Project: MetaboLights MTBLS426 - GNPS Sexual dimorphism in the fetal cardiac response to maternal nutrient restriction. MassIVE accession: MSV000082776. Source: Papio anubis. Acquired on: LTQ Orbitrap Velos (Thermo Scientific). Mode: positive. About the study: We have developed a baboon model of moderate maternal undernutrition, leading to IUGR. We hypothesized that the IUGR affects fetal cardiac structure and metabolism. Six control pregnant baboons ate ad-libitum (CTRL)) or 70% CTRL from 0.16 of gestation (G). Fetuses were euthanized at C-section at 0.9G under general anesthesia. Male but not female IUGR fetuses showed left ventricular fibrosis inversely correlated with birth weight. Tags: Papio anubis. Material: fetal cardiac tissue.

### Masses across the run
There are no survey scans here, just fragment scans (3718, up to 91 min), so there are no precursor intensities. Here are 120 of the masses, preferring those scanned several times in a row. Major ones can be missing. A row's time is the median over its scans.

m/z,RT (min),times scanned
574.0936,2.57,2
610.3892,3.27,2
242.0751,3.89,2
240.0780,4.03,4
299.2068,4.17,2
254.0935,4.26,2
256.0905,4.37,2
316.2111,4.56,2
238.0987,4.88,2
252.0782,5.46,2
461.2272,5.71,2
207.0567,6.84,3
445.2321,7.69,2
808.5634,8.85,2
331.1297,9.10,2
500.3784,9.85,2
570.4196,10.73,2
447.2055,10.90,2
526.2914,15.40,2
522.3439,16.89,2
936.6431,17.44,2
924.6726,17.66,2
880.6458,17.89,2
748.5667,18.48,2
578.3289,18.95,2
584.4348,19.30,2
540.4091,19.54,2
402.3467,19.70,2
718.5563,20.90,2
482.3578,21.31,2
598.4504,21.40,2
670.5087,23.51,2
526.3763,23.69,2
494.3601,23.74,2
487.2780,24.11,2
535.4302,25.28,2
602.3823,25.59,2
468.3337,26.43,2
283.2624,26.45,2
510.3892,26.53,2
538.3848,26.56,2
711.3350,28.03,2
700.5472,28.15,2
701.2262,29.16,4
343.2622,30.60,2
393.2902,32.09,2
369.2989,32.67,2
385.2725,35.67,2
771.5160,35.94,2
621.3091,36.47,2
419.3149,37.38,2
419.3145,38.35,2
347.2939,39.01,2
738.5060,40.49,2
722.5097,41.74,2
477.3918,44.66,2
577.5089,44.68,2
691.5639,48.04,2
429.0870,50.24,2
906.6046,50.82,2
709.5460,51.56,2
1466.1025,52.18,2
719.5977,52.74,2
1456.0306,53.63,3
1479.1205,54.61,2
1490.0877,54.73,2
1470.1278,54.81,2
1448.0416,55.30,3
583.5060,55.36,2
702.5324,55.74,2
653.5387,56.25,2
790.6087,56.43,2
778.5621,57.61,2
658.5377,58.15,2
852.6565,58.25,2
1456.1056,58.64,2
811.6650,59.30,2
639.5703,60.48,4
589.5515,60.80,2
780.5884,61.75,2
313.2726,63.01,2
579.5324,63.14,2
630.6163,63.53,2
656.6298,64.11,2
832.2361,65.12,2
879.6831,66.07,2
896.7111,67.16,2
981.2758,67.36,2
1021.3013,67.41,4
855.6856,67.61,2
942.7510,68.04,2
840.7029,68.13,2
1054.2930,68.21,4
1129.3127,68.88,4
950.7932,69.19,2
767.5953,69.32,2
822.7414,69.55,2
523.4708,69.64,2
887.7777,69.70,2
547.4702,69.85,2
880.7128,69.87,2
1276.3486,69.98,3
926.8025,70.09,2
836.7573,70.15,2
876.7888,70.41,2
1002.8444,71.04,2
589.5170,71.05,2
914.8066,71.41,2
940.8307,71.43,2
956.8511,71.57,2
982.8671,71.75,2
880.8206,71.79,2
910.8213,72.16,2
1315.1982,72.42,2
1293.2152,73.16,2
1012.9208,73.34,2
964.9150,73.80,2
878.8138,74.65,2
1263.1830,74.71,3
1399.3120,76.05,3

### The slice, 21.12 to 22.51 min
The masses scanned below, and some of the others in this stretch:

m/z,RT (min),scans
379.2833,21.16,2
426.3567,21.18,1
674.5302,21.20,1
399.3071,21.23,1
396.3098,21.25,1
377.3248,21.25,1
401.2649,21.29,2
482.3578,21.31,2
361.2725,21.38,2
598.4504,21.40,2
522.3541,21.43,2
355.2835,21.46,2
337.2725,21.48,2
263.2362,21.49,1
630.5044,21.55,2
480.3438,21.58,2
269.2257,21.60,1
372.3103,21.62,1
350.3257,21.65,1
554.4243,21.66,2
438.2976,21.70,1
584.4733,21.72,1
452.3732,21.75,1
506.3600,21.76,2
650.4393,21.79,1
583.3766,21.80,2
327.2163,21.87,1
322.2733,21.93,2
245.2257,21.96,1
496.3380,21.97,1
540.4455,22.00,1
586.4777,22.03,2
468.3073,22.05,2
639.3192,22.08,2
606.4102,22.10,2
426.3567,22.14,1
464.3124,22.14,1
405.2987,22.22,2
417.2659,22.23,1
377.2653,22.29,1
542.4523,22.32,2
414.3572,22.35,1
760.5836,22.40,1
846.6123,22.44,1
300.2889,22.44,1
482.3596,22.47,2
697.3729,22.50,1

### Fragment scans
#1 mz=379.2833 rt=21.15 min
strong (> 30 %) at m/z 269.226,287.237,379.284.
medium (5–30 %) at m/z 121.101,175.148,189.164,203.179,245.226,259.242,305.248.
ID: C23H39O4+; most likely C23H38O4 as [M+H]+. No structure assigned. Confidence 1.00. Class: Glycerolipids.
Assigned peaks:
- 121.101: C9H13+
- 175.148: C13H19+
- 189.164: C14H21+
- 203.179: C15H23+
- 245.226: C18H29+
- 259.242: C19H31+
- 269.226: C20H29+
- 287.237: C20H31O+
- 305.248: C20H33O2+
- 379.284: C23H39O4+ precursor

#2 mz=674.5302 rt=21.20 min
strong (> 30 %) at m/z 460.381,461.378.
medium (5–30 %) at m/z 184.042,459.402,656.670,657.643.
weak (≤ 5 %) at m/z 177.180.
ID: Best ion formula, uncertain: C34H74NO11+. The selected precursor is its M+2 isotope peak.

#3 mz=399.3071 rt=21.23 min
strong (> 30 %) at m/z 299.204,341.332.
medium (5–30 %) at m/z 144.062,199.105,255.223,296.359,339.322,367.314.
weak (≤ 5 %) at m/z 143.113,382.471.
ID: Composition C21H44NaO5+; not identified further. This ion alone may not settle the call. Some main peaks are unassigned, so the spectrum may be mixed.

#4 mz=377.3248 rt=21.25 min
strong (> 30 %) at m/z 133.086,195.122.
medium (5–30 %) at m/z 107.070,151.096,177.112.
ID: C21H45O5+; most likely C21H44O5 as [M+H]+. No structure assigned. Confidence 0.98. Class: Organooxygen compounds.
Assigned peaks:
- 107.070: C4H11O3+
- 151.096: C6H15O4+
- 195.122: C8H19O5+
Chance of each structure for C21H44O5 [M+H]+:
- 2-[2-[2-(2-tridecoxyethoxy)ethoxy]ethoxy]ethanol, CCCCCCCCCCCCCOCCOCCOCCOCCO 0.45
- 2-[2-[2-[2-(11-methyldodecoxy)ethoxy]ethoxy]ethoxy]ethanol, CC(C)CCCCCCCCCCOCCOCCOCCOCCO 0.06
- not listed 0.49

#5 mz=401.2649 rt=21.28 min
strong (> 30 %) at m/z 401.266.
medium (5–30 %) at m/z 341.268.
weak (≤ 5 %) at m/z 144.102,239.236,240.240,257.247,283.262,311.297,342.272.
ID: Best ion formula, uncertain: C23H38NaO4+. This ion alone may not settle the call. Confidence 0.79.
Assigned peaks:
- 239.236: C16H31O+
- 283.262: C18H35O2+
- 341.268: C20H37O4+
- 401.266: C23H38NaO4+ precursor

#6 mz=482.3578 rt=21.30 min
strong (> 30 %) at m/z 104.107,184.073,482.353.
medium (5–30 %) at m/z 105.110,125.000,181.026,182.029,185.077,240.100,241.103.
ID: [M+H]+ of LPC O-16:0, C24H52NO6P; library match, given at the level the spectrum supports. Class: ether lysophosphatidylcholine.
Assigned peaks:
- 104.107: C5H14NO+
- 125.000: C2H6O4P+
- 181.026: C5H10O5P+
- 184.073: C5H15NO4P+
- 240.100: C8H19NO5P+

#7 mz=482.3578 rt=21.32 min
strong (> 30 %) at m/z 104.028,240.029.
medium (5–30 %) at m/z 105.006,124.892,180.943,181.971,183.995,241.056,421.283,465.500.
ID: Composition C24H53NO6P+; not identified further. This scan alone may not settle the call.

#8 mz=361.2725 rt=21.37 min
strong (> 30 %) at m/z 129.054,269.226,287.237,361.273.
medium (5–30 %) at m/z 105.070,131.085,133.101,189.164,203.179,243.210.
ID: Likely the lipid MG 20:4 (C23H38O4, [M+H-H2O]+). Confidence 0.82.
Assigned peaks:
- 105.070: C8H9+
- 129.054: C6H9O3+
- 131.085: C10H11+
- 133.101: C10H13+
- 189.164: C14H21+
- 203.179: C15H23+
- 243.210: C18H27+
- 269.226: C20H29+
- 287.237: C20H31O+
- 361.273: C23H37O3+ precursor

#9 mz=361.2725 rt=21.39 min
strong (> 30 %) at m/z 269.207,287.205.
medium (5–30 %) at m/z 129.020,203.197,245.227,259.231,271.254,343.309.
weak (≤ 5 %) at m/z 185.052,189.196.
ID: Best ion formula, uncertain: C23H37O3+. Some main peaks are unassigned, so the spectrum may be mixed.

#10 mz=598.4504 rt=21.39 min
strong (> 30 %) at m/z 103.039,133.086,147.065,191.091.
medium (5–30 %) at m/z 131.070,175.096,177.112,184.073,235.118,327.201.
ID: C30H64NO10+; most likely C30H60O10 as [M+NH4]+. No structure assigned. Confidence 0.89.
Assigned peaks:
- 103.039: C4H7O3+
- 131.070: C6H11O3+
- 133.086: C6H13O3+
- 147.065: C6H11O4+
- 175.096: C8H15O4+
- 177.112: C8H17O4+
- 191.091: C8H15O5+
- 235.118: C10H19O6+
- 327.201: C14H31O8+
Chance of each structure for C30H60O10 [M+NH4]+:
- CCCCCCCCCCCCCCOCCOCCOCCOCCOCCOCCOCCOCC(=O)O 0.13
- CCCCCCCCCCCCCCOC(=O)COCCOCCOCCOCCOCCOCCOCCO (in silico) 0.06
- CCCCCCCCCCOCCOCCOCCOCCOCCOCCOCCOCC(=O)OC(C)(C)C 0.05
- not listed 0.76

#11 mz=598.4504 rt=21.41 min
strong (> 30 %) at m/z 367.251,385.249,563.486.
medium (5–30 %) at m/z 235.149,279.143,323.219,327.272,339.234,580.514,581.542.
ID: Composition C30H64NO10+; not identified further. This scan alone may not settle the call. Some main peaks are unassigned, so the spectrum may be mixed.

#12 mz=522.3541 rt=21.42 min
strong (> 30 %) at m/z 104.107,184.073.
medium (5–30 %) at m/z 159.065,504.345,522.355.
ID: lysophosphatidylcholine; LPC 18:1; C26H52NO7P; [M+H]+.
Assigned peaks:
- 104.107: C5H14NO+
- 159.065: C7H11O4+
- 184.073: C5H15NO4P+
- 504.345: C26H51NO6P+
- 522.355: C26H53NO7P+ precursor

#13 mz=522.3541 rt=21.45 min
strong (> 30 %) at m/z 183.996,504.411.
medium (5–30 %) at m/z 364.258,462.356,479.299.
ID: Composition C26H53NO7P+; not identified further. This scan alone may not settle the call. Some main peaks are unassigned, so the spectrum may be mixed.

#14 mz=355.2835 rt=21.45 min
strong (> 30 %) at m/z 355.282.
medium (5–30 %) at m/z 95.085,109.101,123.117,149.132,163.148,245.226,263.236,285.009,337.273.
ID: [M+H]+ of MG 18:2, C21H38O4; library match, given at the level the spectrum supports. (monoacylglycerol).
Assigned peaks:
- 95.085: C7H11+
- 109.101: C8H13+
- 123.117: C9H15+
- 149.132: C11H17+
- 163.148: C12H19+
- 245.226: C18H29+
- 263.236: C18H31O+
- 337.273: C21H37O3+
- 355.282: C21H39O4+ precursor

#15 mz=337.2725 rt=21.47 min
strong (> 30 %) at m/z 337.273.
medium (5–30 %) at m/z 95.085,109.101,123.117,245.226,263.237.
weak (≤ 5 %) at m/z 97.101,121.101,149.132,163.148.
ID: Composition C21H37O3+; not identified further. Confidence 1.00.
Assigned peaks:
- 95.085: C7H11+
- 97.101: C7H13+
- 109.101: C8H13+
- 121.101: C9H13+
- 123.117: C9H15+
- 149.132: C11H17+
- 163.148: C12H19+
- 245.226: C18H29+
- 263.237: C18H31O+
- 337.273: C21H37O3+ precursor

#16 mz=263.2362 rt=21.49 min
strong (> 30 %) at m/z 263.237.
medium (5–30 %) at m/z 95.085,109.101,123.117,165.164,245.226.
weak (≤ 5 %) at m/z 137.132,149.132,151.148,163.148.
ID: Composition C18H31O+; not identified further. Confidence 1.00. Class: Fatty Acyls. May be an in-source fragment.
Assigned peaks:
- 95.085: C7H11+
- 109.101: C8H13+
- 123.117: C9H15+
- 137.132: C10H17+
- 149.132: C11H17+
- 151.148: C11H19+
- 163.148: C12H19+
- 165.164: C12H21+
- 245.226: C18H29+
- 263.237: C18H31O+ precursor

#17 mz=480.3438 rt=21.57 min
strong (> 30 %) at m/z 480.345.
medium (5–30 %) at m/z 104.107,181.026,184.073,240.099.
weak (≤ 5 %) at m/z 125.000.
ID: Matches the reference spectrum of LPC O-16:1: C24H50NO6P, ion [M+H]+. The chain is known only by its carbons and double bonds. Compound class: ether lysophosphatidylcholine.
Assigned peaks:
- 104.107: C5H14NO+
- 125.000: C2H6O4P+
- 181.026: C5H10O5P+
- 184.073: C5H15NO4P+
- 240.099: C8H19NO5P+
- 480.345: C24H51NO6P+ precursor

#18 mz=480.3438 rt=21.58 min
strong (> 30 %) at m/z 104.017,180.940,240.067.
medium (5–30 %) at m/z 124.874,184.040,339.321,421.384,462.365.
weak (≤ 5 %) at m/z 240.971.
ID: Composition C24H51NO6P+; not identified further. This scan alone may not settle the call.

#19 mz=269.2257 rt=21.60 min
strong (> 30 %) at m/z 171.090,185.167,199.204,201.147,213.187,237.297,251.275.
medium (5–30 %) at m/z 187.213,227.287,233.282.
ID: No annotation.

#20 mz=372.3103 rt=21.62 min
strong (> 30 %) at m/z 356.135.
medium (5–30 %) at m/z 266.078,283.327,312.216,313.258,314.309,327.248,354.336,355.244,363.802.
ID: Best ion formula, uncertain: C21H42NO4+. Some main peaks are unassigned, so the spectrum may be mixed.

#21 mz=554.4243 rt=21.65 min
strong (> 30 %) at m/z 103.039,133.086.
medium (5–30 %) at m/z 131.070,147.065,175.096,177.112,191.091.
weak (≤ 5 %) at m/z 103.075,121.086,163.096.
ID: C28H60NO9+; most likely C28H56O9 as [M+NH4]+. No structure assigned. Confidence 0.96.
Assigned peaks:
- 103.039: C4H7O3+
- 103.075: C5H11O2+
- 131.070: C6H11O3+
- 133.086: C6H13O3+
- 147.065: C6H11O4+
- 163.096: C7H15O4+
- 175.096: C8H15O4+
- 177.112: C8H17O4+
- 191.091: C8H15O5+

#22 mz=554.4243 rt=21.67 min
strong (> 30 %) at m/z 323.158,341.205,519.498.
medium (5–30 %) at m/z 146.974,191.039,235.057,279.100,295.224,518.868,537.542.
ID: Composition C28H60NO9+; not identified further. This scan alone may not settle the call. Some main peaks are unassigned, so the spectrum may be mixed.

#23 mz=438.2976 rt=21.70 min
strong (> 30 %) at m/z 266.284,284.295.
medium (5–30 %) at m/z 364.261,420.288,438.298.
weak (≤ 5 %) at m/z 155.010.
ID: C21H44NO6P, seen as [M+H]+: LPE O-16:1. Compound class: ether lysophosphatidylethanolamine.
Assigned peaks:
- 155.010: C3H8O5P+
- 266.284: C18H36N+
- 284.295: C18H38NO+
- 364.261: C18H39NO4P+
- 420.288: C21H43NO5P+
- 438.298: C21H45NO6P+ precursor

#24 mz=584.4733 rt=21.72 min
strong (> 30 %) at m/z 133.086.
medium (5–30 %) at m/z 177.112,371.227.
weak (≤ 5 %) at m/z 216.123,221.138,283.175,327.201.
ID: Best ion formula, uncertain: C30H66NO9+. Confidence 0.66. Class: Organooxygen compounds.
Assigned peaks:
- 133.086: C6H13O3+
- 177.112: C8H17O4+
- 221.138: C10H21O5+
- 327.201: C14H31O8+
- 371.227: C16H35O9+
Chance of each structure for C30H62O9 [M+NH4]+:
- CCCCCCCCCCCCCCOCCOCCOCCOCCOCCOCCOCCOCCO 0.47
- not listed 0.53

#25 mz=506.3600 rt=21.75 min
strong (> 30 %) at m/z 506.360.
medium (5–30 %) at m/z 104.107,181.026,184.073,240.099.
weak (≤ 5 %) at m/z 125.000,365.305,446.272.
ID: [M+H]+ of LPC O-18:2, C26H52NO6P. Confidence 0.93.
Assigned peaks:
- 104.107: C5H14NO+
- 125.000: C2H6O4P+
- 181.026: C5H10O5P+
- 184.073: C5H15NO4P+
- 240.099: C8H19NO5P+
- 365.305: C23H41O3+
- 506.360: C26H53NO6P+ precursor

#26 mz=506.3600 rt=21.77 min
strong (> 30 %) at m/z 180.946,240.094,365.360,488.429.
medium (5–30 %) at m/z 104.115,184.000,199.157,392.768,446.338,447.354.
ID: Best ion formula, uncertain: C26H53NO6P+.

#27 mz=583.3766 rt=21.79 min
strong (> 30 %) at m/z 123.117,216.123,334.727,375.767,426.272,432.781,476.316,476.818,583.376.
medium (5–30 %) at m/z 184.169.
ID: Small ions: 123.117 C9H15+.

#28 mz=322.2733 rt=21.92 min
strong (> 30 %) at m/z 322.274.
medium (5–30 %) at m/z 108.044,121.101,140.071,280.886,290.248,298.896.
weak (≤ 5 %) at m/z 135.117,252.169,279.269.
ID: Best ion formula, uncertain: C20H36NO2+. This scan alone may not settle the call. Confidence 0.83.
Assigned peaks:
- 108.044: C6H6NO+
- 121.101: C9H13+
- 135.117: C10H15+
- 140.071: C7H10NO2+
- 279.269: C19H35O+
- 290.248: C19H32NO+
- 322.274: C20H36NO2+ precursor

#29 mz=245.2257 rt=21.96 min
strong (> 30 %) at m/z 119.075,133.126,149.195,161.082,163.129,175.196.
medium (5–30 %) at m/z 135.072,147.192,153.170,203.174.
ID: Composition C18H29+; not identified further. This scan alone may not settle the call. Some main peaks are unassigned, so the spectrum may be mixed.

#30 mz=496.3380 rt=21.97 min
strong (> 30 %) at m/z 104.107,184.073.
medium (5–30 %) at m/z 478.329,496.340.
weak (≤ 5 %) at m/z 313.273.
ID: lysophosphatidylcholine; LPC 16:0; C24H50NO7P; [M+H]+.
Assigned peaks:
- 104.107: C5H14NO+
- 184.073: C5H15NO4P+
- 478.329: C24H49NO6P+
- 496.340: C24H51NO7P+ precursor

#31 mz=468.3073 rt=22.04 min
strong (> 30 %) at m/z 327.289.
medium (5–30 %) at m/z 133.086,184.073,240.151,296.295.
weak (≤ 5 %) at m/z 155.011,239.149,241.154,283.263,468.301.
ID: Composition C22H47NO7P+; not identified further. Confidence 1.00. Class: Glycerophospholipids.
Assigned peaks:
- 133.086: C6H13O3+
- 155.011: C3H8O5P+
- 184.073: C5H15NO4P+
- 283.263: C18H35O2+
- 296.295: C19H38NO+
- 327.289: C20H39O3+

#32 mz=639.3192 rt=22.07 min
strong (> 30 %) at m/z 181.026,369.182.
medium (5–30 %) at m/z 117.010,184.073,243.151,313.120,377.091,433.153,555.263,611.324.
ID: Formula candidates: C33H53O8P2+ 0.41. Precursor loses CO to 611.324.

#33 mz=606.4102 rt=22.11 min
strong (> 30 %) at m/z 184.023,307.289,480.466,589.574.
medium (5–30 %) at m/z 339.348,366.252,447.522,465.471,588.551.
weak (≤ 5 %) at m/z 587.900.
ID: Composition C31H61NO8P+; not identified further. This scan alone may not settle the call.

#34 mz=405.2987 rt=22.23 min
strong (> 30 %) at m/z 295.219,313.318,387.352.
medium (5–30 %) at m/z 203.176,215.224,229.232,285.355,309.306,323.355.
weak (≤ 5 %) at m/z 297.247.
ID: Composition C25H41O4+; not identified further. This scan alone may not settle the call. Some main peaks are unassigned, so the spectrum may be mixed.

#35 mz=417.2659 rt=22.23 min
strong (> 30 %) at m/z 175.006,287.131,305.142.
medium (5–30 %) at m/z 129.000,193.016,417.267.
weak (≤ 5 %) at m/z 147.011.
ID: Formula candidates: C22H41O5S+ 0.36.

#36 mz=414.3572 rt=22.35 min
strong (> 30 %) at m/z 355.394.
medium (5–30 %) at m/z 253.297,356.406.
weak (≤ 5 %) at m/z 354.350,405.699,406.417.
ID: Best ion formula, uncertain: C24H48NO4+. Some main peaks are unassigned, so the spectrum may be mixed.

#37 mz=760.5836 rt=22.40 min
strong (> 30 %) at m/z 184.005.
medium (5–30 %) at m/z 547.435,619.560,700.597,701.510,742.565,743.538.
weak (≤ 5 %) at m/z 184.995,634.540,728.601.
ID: Best ion formula, uncertain: C42H83NO8P+. Some main peaks are unassigned, so the spectrum may be mixed.

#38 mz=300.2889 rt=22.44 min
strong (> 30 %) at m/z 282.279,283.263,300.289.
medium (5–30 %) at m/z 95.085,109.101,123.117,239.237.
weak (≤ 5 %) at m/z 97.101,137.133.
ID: Likely Palmitoylethanolamide, CCCCCCCCCCCCCCCC(=O)NCCO or a close isomer (C18H37NO2, [M+H]+). Confidence 0.75. Class: Organonitrogen compounds.
Assigned peaks:
- 95.085: C7H11+
- 97.101: C7H13+
- 109.101: C8H13+
- 123.117: C9H15+
- 239.237: C16H31O+
- 282.279: C18H36NO+
- 283.263: C18H35O2+
- 300.289: C18H38NO2+ precursor

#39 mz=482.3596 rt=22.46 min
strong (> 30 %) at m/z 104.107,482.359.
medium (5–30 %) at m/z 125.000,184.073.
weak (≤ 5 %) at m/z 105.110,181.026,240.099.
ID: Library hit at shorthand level: LPC O-16:0 | C24H52NO6P | [M+H]+. Alternative with the same formula: PC O-16:0. (ether lysophosphatidylcholine).
Assigned peaks:
- 104.107: C5H14NO+
- 125.000: C2H6O4P+
- 181.026: C5H10O5P+
- 184.073: C5H15NO4P+
- 240.099: C8H19NO5P+
- 482.359: C24H53NO6P+ precursor

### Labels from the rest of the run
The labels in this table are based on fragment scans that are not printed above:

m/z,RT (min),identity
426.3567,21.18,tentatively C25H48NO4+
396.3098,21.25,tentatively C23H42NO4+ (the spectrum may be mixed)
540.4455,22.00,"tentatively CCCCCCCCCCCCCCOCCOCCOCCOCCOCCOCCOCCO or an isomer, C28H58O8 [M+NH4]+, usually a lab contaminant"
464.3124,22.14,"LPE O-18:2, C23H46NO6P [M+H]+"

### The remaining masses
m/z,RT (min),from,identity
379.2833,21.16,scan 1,probably C23H38O4 [M+H]+
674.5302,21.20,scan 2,"perhaps an isotope peak of C34H74NO11+, in a PEG-type series, so probably a contaminant"
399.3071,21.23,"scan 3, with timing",probably [M+Na]+ of the molecule that gives 377.3248 (C21H44O5)
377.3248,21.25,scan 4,probably C21H44O5 [M+H]+
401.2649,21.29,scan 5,tentatively C23H38NaO4+
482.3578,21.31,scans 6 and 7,"putatively LPC O-16:0, C24H52NO6P [M+H]+"
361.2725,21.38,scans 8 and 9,"likely MG 20:4, C23H38O4 [M+H-H2O]+"
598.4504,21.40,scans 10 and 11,probably C30H60O10 [M+NH4]+
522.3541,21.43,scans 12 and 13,"LPC 18:1, C26H52NO7P [M+H]+"
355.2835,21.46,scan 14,"putatively MG 18:2, C21H38O4 [M+H]+"
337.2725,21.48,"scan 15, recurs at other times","C21H37O3+ (perhaps background, or a peak's tail)"
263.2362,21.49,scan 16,C18H31O+
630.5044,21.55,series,"probably a PEG-type polymer or detergent, in a series with steps of C2H4O"
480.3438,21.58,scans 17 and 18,"putatively LPC O-16:1, C24H50NO6P [M+H]+"
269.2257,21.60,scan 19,no label
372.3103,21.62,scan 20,tentatively C21H42NO4+ (the spectrum may be mixed)
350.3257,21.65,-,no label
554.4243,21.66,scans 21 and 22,probably C28H56O9 [M+NH4]+
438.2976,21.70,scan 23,"putatively LPE O-16:1, C21H44NO6P [M+H]+"
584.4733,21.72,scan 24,tentatively C30H66NO9+
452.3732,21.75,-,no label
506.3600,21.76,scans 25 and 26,"LPC O-18:2, C26H52NO6P [M+H]+"
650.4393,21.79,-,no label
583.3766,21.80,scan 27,no label
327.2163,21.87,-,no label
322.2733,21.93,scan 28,tentatively C20H36NO2+
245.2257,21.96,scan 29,probably C18H29+ (the spectrum may be mixed)
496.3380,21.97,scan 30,"LPC 16:0, C24H50NO7P [M+H]+"
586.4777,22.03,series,"probably a PEG-type polymer or detergent, in a series with steps of C2H4O"
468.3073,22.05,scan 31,C22H47NO7P+
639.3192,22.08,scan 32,no label
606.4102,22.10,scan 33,probably C31H61NO8P+
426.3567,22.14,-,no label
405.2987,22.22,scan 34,probably C25H41O4+ (the spectrum may be mixed)
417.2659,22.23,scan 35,no label
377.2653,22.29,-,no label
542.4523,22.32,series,"probably a PEG-type polymer or detergent, in a series with steps of C2H4O"
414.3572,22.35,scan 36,tentatively C24H48NO4+ (the spectrum may be mixed)
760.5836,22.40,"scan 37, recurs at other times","tentatively C42H83NO8P+ (the spectrum may be mixed) (perhaps background, or a peak's tail)"
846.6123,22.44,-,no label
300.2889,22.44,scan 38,"likely Palmitoylethanolamide or an isomer, C18H37NO2 [M+H]+"
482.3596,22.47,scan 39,"putatively LPC O-16:0 or an isomer, C24H52NO6P [M+H]+"
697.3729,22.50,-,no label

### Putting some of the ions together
- At 21.25 min, 2 masses probably come from one molecule, C21H44O5: 377.3248 [M+H]+ and 399.3071 [M+Na]+.